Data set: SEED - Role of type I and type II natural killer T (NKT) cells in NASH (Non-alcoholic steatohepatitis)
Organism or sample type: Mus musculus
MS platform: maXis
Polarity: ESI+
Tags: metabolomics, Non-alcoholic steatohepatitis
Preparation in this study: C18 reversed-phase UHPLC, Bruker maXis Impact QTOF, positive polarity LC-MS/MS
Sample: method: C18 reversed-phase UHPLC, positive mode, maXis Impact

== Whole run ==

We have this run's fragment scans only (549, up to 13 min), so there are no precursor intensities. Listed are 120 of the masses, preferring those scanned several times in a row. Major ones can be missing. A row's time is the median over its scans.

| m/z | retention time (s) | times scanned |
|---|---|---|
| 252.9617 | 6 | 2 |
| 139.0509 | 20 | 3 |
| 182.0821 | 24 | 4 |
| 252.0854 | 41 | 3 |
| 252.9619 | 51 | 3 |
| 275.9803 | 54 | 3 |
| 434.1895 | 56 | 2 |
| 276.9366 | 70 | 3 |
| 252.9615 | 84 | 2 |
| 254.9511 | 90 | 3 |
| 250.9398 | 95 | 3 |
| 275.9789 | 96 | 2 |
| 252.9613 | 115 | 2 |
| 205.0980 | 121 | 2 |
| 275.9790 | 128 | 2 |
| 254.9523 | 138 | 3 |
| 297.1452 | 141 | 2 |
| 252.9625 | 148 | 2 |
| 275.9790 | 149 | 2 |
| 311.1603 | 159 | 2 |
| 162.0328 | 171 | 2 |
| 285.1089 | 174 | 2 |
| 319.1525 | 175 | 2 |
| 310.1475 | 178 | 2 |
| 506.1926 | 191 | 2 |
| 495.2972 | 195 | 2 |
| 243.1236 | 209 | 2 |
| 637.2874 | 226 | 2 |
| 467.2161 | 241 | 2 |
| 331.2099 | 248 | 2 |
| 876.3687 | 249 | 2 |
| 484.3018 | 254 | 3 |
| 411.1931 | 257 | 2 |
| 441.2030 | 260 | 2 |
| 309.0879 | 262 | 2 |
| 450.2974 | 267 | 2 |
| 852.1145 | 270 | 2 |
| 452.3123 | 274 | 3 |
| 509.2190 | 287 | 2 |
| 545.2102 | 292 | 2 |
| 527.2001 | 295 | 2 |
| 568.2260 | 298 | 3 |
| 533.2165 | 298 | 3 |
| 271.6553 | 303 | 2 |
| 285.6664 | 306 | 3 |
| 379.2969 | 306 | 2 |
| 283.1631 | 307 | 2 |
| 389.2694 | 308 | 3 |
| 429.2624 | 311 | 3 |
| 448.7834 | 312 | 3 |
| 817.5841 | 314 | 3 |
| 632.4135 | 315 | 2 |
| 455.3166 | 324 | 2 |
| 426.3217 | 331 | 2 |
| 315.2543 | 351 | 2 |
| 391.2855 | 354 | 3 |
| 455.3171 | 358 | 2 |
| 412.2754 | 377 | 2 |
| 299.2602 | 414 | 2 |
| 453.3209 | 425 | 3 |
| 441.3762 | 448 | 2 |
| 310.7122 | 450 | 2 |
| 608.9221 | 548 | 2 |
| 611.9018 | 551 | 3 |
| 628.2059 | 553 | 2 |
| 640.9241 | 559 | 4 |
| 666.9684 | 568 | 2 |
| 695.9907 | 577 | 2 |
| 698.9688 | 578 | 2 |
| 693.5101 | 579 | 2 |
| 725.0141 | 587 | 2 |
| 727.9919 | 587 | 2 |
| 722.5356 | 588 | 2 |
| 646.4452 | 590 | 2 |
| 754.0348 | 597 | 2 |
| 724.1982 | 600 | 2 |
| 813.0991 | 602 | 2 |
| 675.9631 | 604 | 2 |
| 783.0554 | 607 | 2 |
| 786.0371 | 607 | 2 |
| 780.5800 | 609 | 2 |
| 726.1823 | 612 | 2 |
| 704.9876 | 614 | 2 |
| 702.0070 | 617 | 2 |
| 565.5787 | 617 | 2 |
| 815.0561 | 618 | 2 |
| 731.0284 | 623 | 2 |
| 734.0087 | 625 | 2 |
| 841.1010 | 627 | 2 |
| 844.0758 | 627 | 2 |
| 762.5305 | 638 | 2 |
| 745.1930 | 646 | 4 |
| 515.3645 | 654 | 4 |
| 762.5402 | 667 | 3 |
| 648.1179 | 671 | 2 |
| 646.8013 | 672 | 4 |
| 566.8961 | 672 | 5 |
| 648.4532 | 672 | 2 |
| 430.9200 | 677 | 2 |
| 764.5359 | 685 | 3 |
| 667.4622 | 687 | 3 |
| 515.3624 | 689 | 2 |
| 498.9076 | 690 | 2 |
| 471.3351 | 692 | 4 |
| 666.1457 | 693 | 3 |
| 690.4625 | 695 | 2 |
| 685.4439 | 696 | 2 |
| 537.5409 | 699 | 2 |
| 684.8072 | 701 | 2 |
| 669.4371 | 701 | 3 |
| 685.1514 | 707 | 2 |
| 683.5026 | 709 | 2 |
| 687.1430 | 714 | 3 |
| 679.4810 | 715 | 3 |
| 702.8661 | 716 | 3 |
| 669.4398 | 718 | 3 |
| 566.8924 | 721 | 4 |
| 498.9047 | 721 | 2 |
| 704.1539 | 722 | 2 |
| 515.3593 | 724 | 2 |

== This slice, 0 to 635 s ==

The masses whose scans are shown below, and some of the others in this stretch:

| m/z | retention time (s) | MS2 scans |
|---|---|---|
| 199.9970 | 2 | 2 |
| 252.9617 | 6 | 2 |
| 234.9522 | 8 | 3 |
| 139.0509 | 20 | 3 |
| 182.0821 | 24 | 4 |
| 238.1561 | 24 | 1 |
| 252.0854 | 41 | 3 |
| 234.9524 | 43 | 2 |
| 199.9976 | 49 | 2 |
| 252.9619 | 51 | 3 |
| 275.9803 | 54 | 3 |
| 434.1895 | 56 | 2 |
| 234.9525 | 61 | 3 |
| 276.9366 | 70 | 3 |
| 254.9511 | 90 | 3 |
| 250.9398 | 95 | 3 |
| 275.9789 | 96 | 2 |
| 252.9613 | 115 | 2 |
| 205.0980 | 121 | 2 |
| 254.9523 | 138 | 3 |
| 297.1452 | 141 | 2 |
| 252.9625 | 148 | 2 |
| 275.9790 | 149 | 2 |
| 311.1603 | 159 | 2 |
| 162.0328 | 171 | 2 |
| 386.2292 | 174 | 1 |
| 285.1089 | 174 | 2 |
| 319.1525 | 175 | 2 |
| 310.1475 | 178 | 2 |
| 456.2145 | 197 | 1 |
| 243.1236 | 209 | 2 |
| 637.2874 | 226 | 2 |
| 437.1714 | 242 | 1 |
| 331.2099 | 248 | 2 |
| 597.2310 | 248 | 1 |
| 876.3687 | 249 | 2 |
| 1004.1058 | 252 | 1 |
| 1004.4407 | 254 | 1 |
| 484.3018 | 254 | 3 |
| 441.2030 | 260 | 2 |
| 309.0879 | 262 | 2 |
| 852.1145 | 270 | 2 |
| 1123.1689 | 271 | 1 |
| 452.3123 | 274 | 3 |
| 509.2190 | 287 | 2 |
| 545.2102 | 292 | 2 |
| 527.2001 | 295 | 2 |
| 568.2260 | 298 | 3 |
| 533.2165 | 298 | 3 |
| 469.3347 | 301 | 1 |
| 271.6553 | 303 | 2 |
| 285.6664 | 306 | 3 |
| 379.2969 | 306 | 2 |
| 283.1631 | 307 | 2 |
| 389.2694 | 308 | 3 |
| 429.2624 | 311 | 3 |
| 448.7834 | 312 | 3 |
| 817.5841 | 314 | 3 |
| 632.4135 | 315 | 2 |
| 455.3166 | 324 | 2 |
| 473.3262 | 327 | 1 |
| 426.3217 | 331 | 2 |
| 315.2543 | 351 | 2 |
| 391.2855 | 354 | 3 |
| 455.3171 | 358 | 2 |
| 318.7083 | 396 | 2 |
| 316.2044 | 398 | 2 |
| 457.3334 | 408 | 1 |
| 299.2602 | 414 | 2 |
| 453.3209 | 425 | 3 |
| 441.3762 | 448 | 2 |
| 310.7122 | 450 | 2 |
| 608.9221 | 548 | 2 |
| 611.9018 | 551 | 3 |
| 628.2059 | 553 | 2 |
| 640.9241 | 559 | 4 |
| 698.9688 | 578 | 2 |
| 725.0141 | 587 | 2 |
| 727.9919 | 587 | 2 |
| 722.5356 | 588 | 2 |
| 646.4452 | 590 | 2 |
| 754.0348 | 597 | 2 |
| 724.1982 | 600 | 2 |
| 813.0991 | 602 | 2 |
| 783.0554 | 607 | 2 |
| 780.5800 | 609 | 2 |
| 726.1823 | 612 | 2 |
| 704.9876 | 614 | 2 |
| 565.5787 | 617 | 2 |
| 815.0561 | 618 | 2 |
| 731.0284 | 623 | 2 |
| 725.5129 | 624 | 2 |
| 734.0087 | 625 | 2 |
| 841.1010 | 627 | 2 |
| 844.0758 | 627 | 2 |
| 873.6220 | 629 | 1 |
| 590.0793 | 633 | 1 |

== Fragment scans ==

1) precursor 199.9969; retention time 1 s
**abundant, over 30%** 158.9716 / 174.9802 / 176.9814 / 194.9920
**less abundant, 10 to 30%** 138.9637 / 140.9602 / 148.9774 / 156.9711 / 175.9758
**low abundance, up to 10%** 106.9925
Reads as inorganic or metal-containing ion. (p = 0.80)

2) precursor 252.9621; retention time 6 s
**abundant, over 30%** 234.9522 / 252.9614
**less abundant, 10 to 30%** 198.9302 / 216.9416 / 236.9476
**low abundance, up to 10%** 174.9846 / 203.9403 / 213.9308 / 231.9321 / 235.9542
Reads as inorganic or metal-containing ion. (p = 0.80)

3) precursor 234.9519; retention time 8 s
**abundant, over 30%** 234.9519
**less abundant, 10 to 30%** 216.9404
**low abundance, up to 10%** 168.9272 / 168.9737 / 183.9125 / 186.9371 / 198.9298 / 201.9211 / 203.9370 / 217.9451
Reads as inorganic or metal-containing ion. A better scan would help confirm this. (p = 0.77)

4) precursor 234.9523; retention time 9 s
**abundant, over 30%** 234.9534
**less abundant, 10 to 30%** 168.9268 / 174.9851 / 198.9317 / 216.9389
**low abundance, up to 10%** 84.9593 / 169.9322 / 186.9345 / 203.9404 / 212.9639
Reads as inorganic or metal-containing ion. (p = 0.80)

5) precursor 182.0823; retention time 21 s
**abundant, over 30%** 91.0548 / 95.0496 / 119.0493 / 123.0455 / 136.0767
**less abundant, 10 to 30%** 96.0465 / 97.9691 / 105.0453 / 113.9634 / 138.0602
Likely Tyrosine, NC(Cc1ccc(O)cc1)C(=O)O (C9H11NO3, [M+H]+). (p = 0.86). Class: Carboxylic acids and derivatives.
Peaks: 91.0548: C7H7+ benzyl/tropylium | 95.0496: C6H7O+ (C3H5NO2 lost) | 119.0493: C8H7O+ (CH5NO2 lost) | 123.0455: C7H7O2+ (C2H5NO lost) | 136.0767: C8H10NO+ tyrosine immonium
Chance of each structure for C9H11NO3 [M+H]+: Tyrosine, NC(Cc1ccc(O)cc1)C(=O)O: 0.86 | something else: 0.14

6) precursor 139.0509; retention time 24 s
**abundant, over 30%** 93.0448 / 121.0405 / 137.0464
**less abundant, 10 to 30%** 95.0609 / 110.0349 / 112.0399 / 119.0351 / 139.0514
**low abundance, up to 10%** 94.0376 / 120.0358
Likely Urocanic acid, O=C(O)C=Cc1cnc[nH]1 (C6H6N2O2, [M+H]+). (p = 0.83). Class: Azoles.
Peaks: 93.0448: C5H5N2+ (CH2O2 lost) | 95.0609: C5H7N2+ (CO2 lost) | 112.0399: C5H6NO2+ (HCN lost) | 121.0405: C6H5N2O+ (H2O lost)
Chance of each structure for C6H6N2O2 [M+H]+: Urocanic acid, O=C(O)C=Cc1cnc[nH]1: 0.83 | 2-(1H-pyrimidin-6-ylidene)acetic acid, O=C(O)C=C1C=CN=CN1: 0.06 | something else: 0.11

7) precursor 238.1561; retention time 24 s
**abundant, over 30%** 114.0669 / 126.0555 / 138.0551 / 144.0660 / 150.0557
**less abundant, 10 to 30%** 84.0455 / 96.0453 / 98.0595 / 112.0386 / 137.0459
By mass alone: 84.0455 C4H6NO+. Possible markers: 84.0455 (glutamate or glutamine fragment).

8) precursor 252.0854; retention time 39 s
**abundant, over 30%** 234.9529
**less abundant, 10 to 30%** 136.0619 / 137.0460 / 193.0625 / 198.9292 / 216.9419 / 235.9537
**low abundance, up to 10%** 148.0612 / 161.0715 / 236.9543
Tentative composition C10H15NNaO5+. Another ion of the same compound would help confirm this. Some main peaks are unassigned, so the spectrum may be mixed.

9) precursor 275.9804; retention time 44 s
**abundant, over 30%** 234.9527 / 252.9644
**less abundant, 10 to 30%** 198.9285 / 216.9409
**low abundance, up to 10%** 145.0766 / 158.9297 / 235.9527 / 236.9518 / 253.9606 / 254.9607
Reads as inorganic or metal-containing ion. (p = 0.80)

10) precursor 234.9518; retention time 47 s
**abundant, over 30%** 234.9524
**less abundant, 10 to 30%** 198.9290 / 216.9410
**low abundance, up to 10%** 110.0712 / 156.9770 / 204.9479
Reads as inorganic or metal-containing ion. (p = 0.80)

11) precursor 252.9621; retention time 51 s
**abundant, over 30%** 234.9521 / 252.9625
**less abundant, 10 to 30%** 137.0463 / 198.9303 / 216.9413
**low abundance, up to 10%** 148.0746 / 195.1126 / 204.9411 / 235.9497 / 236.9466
Reads as inorganic or metal-containing ion. (p = 0.80)

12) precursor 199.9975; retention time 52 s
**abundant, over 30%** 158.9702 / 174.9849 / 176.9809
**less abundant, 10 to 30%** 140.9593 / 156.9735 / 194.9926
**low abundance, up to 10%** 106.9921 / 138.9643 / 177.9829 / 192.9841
Reads as inorganic or metal-containing ion. (p = 0.80)

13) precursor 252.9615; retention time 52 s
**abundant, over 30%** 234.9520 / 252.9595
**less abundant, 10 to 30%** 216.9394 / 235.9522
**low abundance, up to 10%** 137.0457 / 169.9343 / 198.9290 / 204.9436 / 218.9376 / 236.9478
Reads as inorganic or metal-containing ion. (p = 0.80)

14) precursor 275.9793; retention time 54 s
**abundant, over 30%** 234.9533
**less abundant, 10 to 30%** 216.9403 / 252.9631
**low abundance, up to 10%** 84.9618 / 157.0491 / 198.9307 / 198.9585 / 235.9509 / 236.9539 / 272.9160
Reads as inorganic or metal-containing ion. (p = 0.80)

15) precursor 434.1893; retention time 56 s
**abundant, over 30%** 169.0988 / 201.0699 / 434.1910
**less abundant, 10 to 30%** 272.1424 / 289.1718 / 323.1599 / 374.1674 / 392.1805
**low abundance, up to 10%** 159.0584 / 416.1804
Likely formula C17H31N5O4S2 ([M+H]+, ion C17H32N5O4S2+). (p = 0.84). Class: Carboxylic acids and derivatives.
Peaks: 169.0988: C8H13N2O2+ | 289.1718: C12H25N4O2S+ | 374.1674: C15H28N5O2S2+ (C2H4O2 lost) | 392.1805: C15H30N5O3S2+ (C2H2O lost) | 416.1804: C17H30N5O3S2+ (H2O lost) | 434.1910: precursor

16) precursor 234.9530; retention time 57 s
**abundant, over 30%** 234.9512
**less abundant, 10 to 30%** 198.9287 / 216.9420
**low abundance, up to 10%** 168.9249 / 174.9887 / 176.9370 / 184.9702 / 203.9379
Reads as inorganic or metal-containing ion. (p = 0.80)

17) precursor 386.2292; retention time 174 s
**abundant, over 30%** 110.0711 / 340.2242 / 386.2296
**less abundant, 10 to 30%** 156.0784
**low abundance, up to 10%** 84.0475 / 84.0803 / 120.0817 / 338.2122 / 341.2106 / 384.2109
Tentative composition C18H32N3O6+. (p = 0.62).
Peaks: 84.0803: C5H10N+ | 110.0711: C5H8N3+ | 120.0817: C8H10N+ | 156.0784: C6H10N3O2+ | 340.2242: C17H30N3O4+ (CH2O2 lost) | 341.2106: C17H29N2O5+ (CH3NO lost) | 386.2296: precursor

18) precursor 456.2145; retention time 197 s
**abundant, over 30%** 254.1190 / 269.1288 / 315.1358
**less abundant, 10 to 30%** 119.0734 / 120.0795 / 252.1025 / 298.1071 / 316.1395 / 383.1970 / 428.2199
Tentatively Renieramide, CC(C)CC1NC(=O)C(N)Cc2ccc(O)c(c2)Oc2ccc(cc2)CC(C(=O)O)NC1=O or a related isomer (C24H29N3O6, [M+H]+). (p = 0.51). Class: Carboxylic acids and derivatives.
Peaks: 119.0734: C8H9N+• | 252.1025: C16H14NO2+ | 254.1190: C16H16NO2+ | 269.1288: C16H17N2O2+ | 298.1071: C17H16NO4+ | 315.1358: C17H19N2O4+ | 383.1970: C22H27N2O4+ (C2H3NO2 lost) | 428.2199: C23H30N3O5+ (CO lost)
Chance of each structure for C24H29N3O6 [M+H]+: Renieramide, CC(C)CC1NC(=O)C(N)Cc2ccc(O)c(c2)Oc2ccc(cc2)CC(C(=O)O)NC1=O: 0.35 | CCC(C)C1NC(=O)C(N)Cc2ccc(O)c(c2)Oc2ccc(cc2)CC(C(=O)O)NC1=O (in silico): 0.07 | something else: 0.58

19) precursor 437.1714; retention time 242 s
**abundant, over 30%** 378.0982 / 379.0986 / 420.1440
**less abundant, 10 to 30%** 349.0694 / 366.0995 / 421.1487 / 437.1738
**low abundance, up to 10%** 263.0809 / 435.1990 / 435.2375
Losses from the precursor: NH3 to 420.1440, C3H9N to 378.0982.

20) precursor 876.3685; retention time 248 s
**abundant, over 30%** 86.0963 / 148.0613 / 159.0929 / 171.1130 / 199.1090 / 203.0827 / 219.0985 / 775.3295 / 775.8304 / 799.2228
By mass alone: 86.0963 C5H12N+. Possible markers: 86.0963 (leucine or isoleucine immonium).

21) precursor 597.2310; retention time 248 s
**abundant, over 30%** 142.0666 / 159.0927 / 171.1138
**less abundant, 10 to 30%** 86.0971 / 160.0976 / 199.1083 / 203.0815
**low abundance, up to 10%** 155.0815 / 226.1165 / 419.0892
Ranked ion formulas (unconfirmed): C27H37N2O13+, score 0.10. By mass alone: 142.0666 C10H8N+, 86.0971 C5H12N+.

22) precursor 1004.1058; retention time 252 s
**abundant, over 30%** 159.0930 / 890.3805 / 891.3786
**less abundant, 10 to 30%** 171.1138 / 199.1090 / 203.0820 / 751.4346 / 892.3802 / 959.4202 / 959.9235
No annotation.

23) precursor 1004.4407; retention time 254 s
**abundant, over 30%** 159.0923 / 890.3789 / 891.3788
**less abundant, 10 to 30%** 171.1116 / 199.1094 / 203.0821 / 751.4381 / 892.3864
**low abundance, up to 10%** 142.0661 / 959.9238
By mass alone: 159.0923 C10H11N2+, 142.0661 C10H8N+. Possible markers: 159.0923 (tryptophan immonium).

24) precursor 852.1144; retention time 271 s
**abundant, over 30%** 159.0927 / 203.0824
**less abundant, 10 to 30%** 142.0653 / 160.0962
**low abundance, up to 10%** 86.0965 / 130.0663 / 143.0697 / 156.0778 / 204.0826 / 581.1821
By mass alone: 142.0653 C10H8N+, 130.0663 C9H8N+, 86.0965 C5H12N+.

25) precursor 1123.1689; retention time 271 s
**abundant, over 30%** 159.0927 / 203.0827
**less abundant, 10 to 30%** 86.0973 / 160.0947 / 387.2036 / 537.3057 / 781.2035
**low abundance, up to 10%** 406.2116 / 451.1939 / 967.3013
By mass alone: 86.0973 C5H12N+.

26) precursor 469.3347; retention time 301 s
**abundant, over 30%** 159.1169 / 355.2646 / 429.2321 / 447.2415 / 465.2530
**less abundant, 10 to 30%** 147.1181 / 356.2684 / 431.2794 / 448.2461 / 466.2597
By mass alone: 147.1181 C11H15+.

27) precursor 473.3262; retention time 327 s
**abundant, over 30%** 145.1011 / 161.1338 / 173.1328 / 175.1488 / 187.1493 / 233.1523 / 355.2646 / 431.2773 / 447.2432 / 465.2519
Tentative composition C29H45O5+. A better scan would help confirm this. (p = 0.76).
Peaks: 145.1011: C11H13+ | 161.1338: C12H17+ | 173.1328: C13H17+ | 175.1488: C13H19+ | 187.1493: C14H19+ | 355.2646: C24H35O2+

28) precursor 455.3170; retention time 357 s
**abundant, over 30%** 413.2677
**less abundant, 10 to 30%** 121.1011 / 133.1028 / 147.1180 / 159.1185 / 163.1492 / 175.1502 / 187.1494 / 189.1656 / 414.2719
Tentative composition C29H43O4+. (p = 0.52).
Peaks: 121.1011: C9H13+ | 133.1028: C10H13+ | 147.1180: C11H15+ | 159.1185: C12H15+ | 163.1492: C12H19+ | 175.1502: C13H19+ | 187.1494: C14H19+ | 189.1656: C14H21+

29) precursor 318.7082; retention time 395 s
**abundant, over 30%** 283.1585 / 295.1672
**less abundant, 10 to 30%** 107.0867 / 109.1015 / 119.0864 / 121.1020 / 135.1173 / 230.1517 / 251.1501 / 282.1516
By mass alone: 109.1015 C8H13+, 107.0867 C8H11+.

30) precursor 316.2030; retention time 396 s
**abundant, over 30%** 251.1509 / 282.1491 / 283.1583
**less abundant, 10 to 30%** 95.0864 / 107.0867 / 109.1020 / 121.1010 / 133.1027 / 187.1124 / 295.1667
By mass alone: 133.1027 C10H13+, 109.1020 C8H13+, 107.0867 C8H11+, 95.0864 C7H11+.

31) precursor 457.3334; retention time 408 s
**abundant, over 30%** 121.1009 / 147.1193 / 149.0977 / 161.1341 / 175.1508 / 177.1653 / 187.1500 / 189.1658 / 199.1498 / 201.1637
Likely formula C29H44O4 ([M+H]+, ion C29H45O4+). (p = 0.84).
Peaks: 121.1009: C9H13+ | 149.0977: C10H13O+ | 161.1341: C12H17+ | 177.1653: C13H21+ | 187.1500: C14H19+ | 189.1658: C14H21+ | 199.1498: C15H19+ | 201.1637: C15H21+
Chance of each structure for C29H44O4 [M+H]+: 30-Norhederagenin, C=C1CCC2(C(=O)O)CCC3(C)C(=CCC4C5(C)CCC(O)C(C)(CO)C5CCC43C)C2C1: 0.11 | CC(C)=CCCC1=C2C(CC3(C)C2CC(O)C2C4(C)CCC(O)C(C)C4CCC23C)OC1=O: 0.04 | something else: 0.85

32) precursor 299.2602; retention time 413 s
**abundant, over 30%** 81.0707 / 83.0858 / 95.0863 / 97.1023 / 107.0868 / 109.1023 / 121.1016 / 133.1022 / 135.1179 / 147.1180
Tentatively the lipid FA 18:1;O (C18H34O3, [M+H]+). (p = 0.51).
Peaks: 81.0707: C6H9+ | 83.0858: C6H11+ | 95.0863: C7H11+ | 97.1023: C7H13+ | 107.0868: C8H11+ | 109.1023: C8H13+ | 121.1016: C9H13+ | 133.1022: C10H13+ | 135.1179: C10H15+ | 147.1180: C11H15+

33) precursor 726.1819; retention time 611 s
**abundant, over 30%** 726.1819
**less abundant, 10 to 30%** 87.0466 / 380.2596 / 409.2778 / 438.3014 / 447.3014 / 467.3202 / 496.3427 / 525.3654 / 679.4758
No confident match or formula.

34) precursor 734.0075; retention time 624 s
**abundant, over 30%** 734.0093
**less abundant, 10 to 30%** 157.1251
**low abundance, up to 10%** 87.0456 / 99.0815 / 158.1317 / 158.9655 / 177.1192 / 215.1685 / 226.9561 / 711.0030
By mass alone: 99.0815 C6H11O+, 87.0456 C4H7O2+.

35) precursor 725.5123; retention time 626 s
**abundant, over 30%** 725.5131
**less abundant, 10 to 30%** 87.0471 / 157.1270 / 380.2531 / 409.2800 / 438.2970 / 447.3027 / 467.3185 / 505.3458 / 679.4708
Losses from the precursor: C2H6O to 679.4708.

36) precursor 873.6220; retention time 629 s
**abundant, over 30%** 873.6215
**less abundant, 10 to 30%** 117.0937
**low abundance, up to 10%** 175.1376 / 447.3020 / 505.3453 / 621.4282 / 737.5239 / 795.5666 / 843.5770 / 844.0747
Unknown.

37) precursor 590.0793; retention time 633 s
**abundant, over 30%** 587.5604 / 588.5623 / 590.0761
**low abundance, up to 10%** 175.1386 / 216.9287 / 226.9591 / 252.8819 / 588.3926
Reads as inorganic or metal-containing ion. (p = 0.80)

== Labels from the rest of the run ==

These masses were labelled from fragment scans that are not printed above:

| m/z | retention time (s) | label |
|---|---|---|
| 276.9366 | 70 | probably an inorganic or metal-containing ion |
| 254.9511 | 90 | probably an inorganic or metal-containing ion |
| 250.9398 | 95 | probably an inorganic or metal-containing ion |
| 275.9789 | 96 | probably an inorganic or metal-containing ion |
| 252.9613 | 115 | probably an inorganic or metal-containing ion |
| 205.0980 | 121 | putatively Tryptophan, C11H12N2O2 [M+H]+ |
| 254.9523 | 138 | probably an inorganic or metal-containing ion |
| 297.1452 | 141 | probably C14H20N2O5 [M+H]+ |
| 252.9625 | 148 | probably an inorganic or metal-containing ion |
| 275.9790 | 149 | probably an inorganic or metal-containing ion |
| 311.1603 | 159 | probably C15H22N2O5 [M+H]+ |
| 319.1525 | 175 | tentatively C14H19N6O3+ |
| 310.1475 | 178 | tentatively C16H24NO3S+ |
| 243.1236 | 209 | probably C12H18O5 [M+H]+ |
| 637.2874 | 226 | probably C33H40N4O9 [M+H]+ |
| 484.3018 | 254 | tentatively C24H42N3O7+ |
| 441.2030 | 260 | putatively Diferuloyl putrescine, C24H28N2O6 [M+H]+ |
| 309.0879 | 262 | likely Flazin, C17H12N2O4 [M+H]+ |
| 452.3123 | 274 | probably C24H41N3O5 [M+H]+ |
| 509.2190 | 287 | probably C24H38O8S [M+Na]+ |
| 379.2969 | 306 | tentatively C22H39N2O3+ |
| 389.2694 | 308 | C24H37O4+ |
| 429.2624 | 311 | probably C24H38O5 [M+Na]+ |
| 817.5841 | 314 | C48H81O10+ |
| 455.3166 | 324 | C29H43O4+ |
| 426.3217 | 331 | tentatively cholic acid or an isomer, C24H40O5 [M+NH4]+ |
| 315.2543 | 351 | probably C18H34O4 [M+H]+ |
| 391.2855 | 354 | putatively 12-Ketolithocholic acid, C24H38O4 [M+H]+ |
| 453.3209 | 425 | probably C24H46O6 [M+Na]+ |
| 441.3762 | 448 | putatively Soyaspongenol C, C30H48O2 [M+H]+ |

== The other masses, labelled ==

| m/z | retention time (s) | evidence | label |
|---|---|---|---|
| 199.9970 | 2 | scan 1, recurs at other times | probably an inorganic or metal-containing ion (perhaps background, or a peak's tail) |
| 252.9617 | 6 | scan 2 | probably an inorganic or metal-containing ion |
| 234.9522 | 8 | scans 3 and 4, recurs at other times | probably an inorganic or metal-containing ion (perhaps background, or a peak's tail) |
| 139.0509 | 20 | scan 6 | likely Urocanic acid, C6H6N2O2 [M+H]+ |
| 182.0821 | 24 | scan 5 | likely Tyrosine, C9H11NO3 [M+H]+ |
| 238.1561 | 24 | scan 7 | unlabelled |
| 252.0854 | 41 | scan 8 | tentatively C10H15NNaO5+ (the spectrum may be mixed) |
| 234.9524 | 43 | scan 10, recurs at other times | probably an inorganic or metal-containing ion (perhaps background, or a peak's tail) |
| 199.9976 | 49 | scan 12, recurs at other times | probably an inorganic or metal-containing ion (perhaps background, or a peak's tail) |
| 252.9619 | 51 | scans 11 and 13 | probably an inorganic or metal-containing ion |
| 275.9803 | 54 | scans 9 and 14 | probably an inorganic or metal-containing ion |
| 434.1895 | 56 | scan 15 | probably C17H31N5O4S2 [M+H]+ |
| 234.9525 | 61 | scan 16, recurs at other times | probably an inorganic or metal-containing ion (perhaps background, or a peak's tail) |
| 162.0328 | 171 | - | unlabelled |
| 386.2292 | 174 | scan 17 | tentatively C18H32N3O6+ |
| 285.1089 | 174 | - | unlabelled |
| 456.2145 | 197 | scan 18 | tentatively Renieramide or an isomer, C24H29N3O6 [M+H]+ |
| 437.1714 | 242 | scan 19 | unlabelled |
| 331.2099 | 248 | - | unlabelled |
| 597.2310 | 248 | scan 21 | unlabelled |
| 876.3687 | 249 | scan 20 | unlabelled |
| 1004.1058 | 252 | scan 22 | unlabelled |
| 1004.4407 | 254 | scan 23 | unlabelled |
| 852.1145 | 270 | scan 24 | unlabelled |
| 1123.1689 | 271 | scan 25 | unlabelled |
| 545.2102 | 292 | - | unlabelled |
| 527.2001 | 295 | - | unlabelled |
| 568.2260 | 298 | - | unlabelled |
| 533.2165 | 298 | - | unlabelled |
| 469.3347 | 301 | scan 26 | unlabelled |
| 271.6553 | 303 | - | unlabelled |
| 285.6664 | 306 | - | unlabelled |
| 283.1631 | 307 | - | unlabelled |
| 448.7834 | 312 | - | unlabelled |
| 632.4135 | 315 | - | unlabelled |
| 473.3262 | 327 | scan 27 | tentatively C29H45O5+ |
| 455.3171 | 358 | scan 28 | tentatively C29H43O4+ |
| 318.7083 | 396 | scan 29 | unlabelled |
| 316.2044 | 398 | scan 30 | unlabelled |
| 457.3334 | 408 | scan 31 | probably C29H44O4 [M+H]+ |
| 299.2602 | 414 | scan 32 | tentatively FA 18:1;O, C18H34O3 [M+H]+ |
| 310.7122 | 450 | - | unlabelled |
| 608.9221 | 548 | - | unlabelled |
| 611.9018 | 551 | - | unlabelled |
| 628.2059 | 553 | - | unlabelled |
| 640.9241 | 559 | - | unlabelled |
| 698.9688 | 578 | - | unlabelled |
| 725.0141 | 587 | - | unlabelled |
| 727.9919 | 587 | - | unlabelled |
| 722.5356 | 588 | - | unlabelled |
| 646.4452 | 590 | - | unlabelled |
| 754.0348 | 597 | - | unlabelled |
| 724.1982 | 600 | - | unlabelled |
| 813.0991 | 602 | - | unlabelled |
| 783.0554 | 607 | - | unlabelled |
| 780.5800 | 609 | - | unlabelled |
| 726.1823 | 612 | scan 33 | unlabelled |
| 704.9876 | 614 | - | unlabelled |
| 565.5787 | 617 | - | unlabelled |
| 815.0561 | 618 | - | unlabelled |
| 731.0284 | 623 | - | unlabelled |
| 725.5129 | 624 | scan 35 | unlabelled |
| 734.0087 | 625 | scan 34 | unlabelled |
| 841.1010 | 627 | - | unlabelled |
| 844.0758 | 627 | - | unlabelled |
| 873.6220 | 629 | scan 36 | unlabelled |
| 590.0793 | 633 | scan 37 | probably an inorganic or metal-containing ion |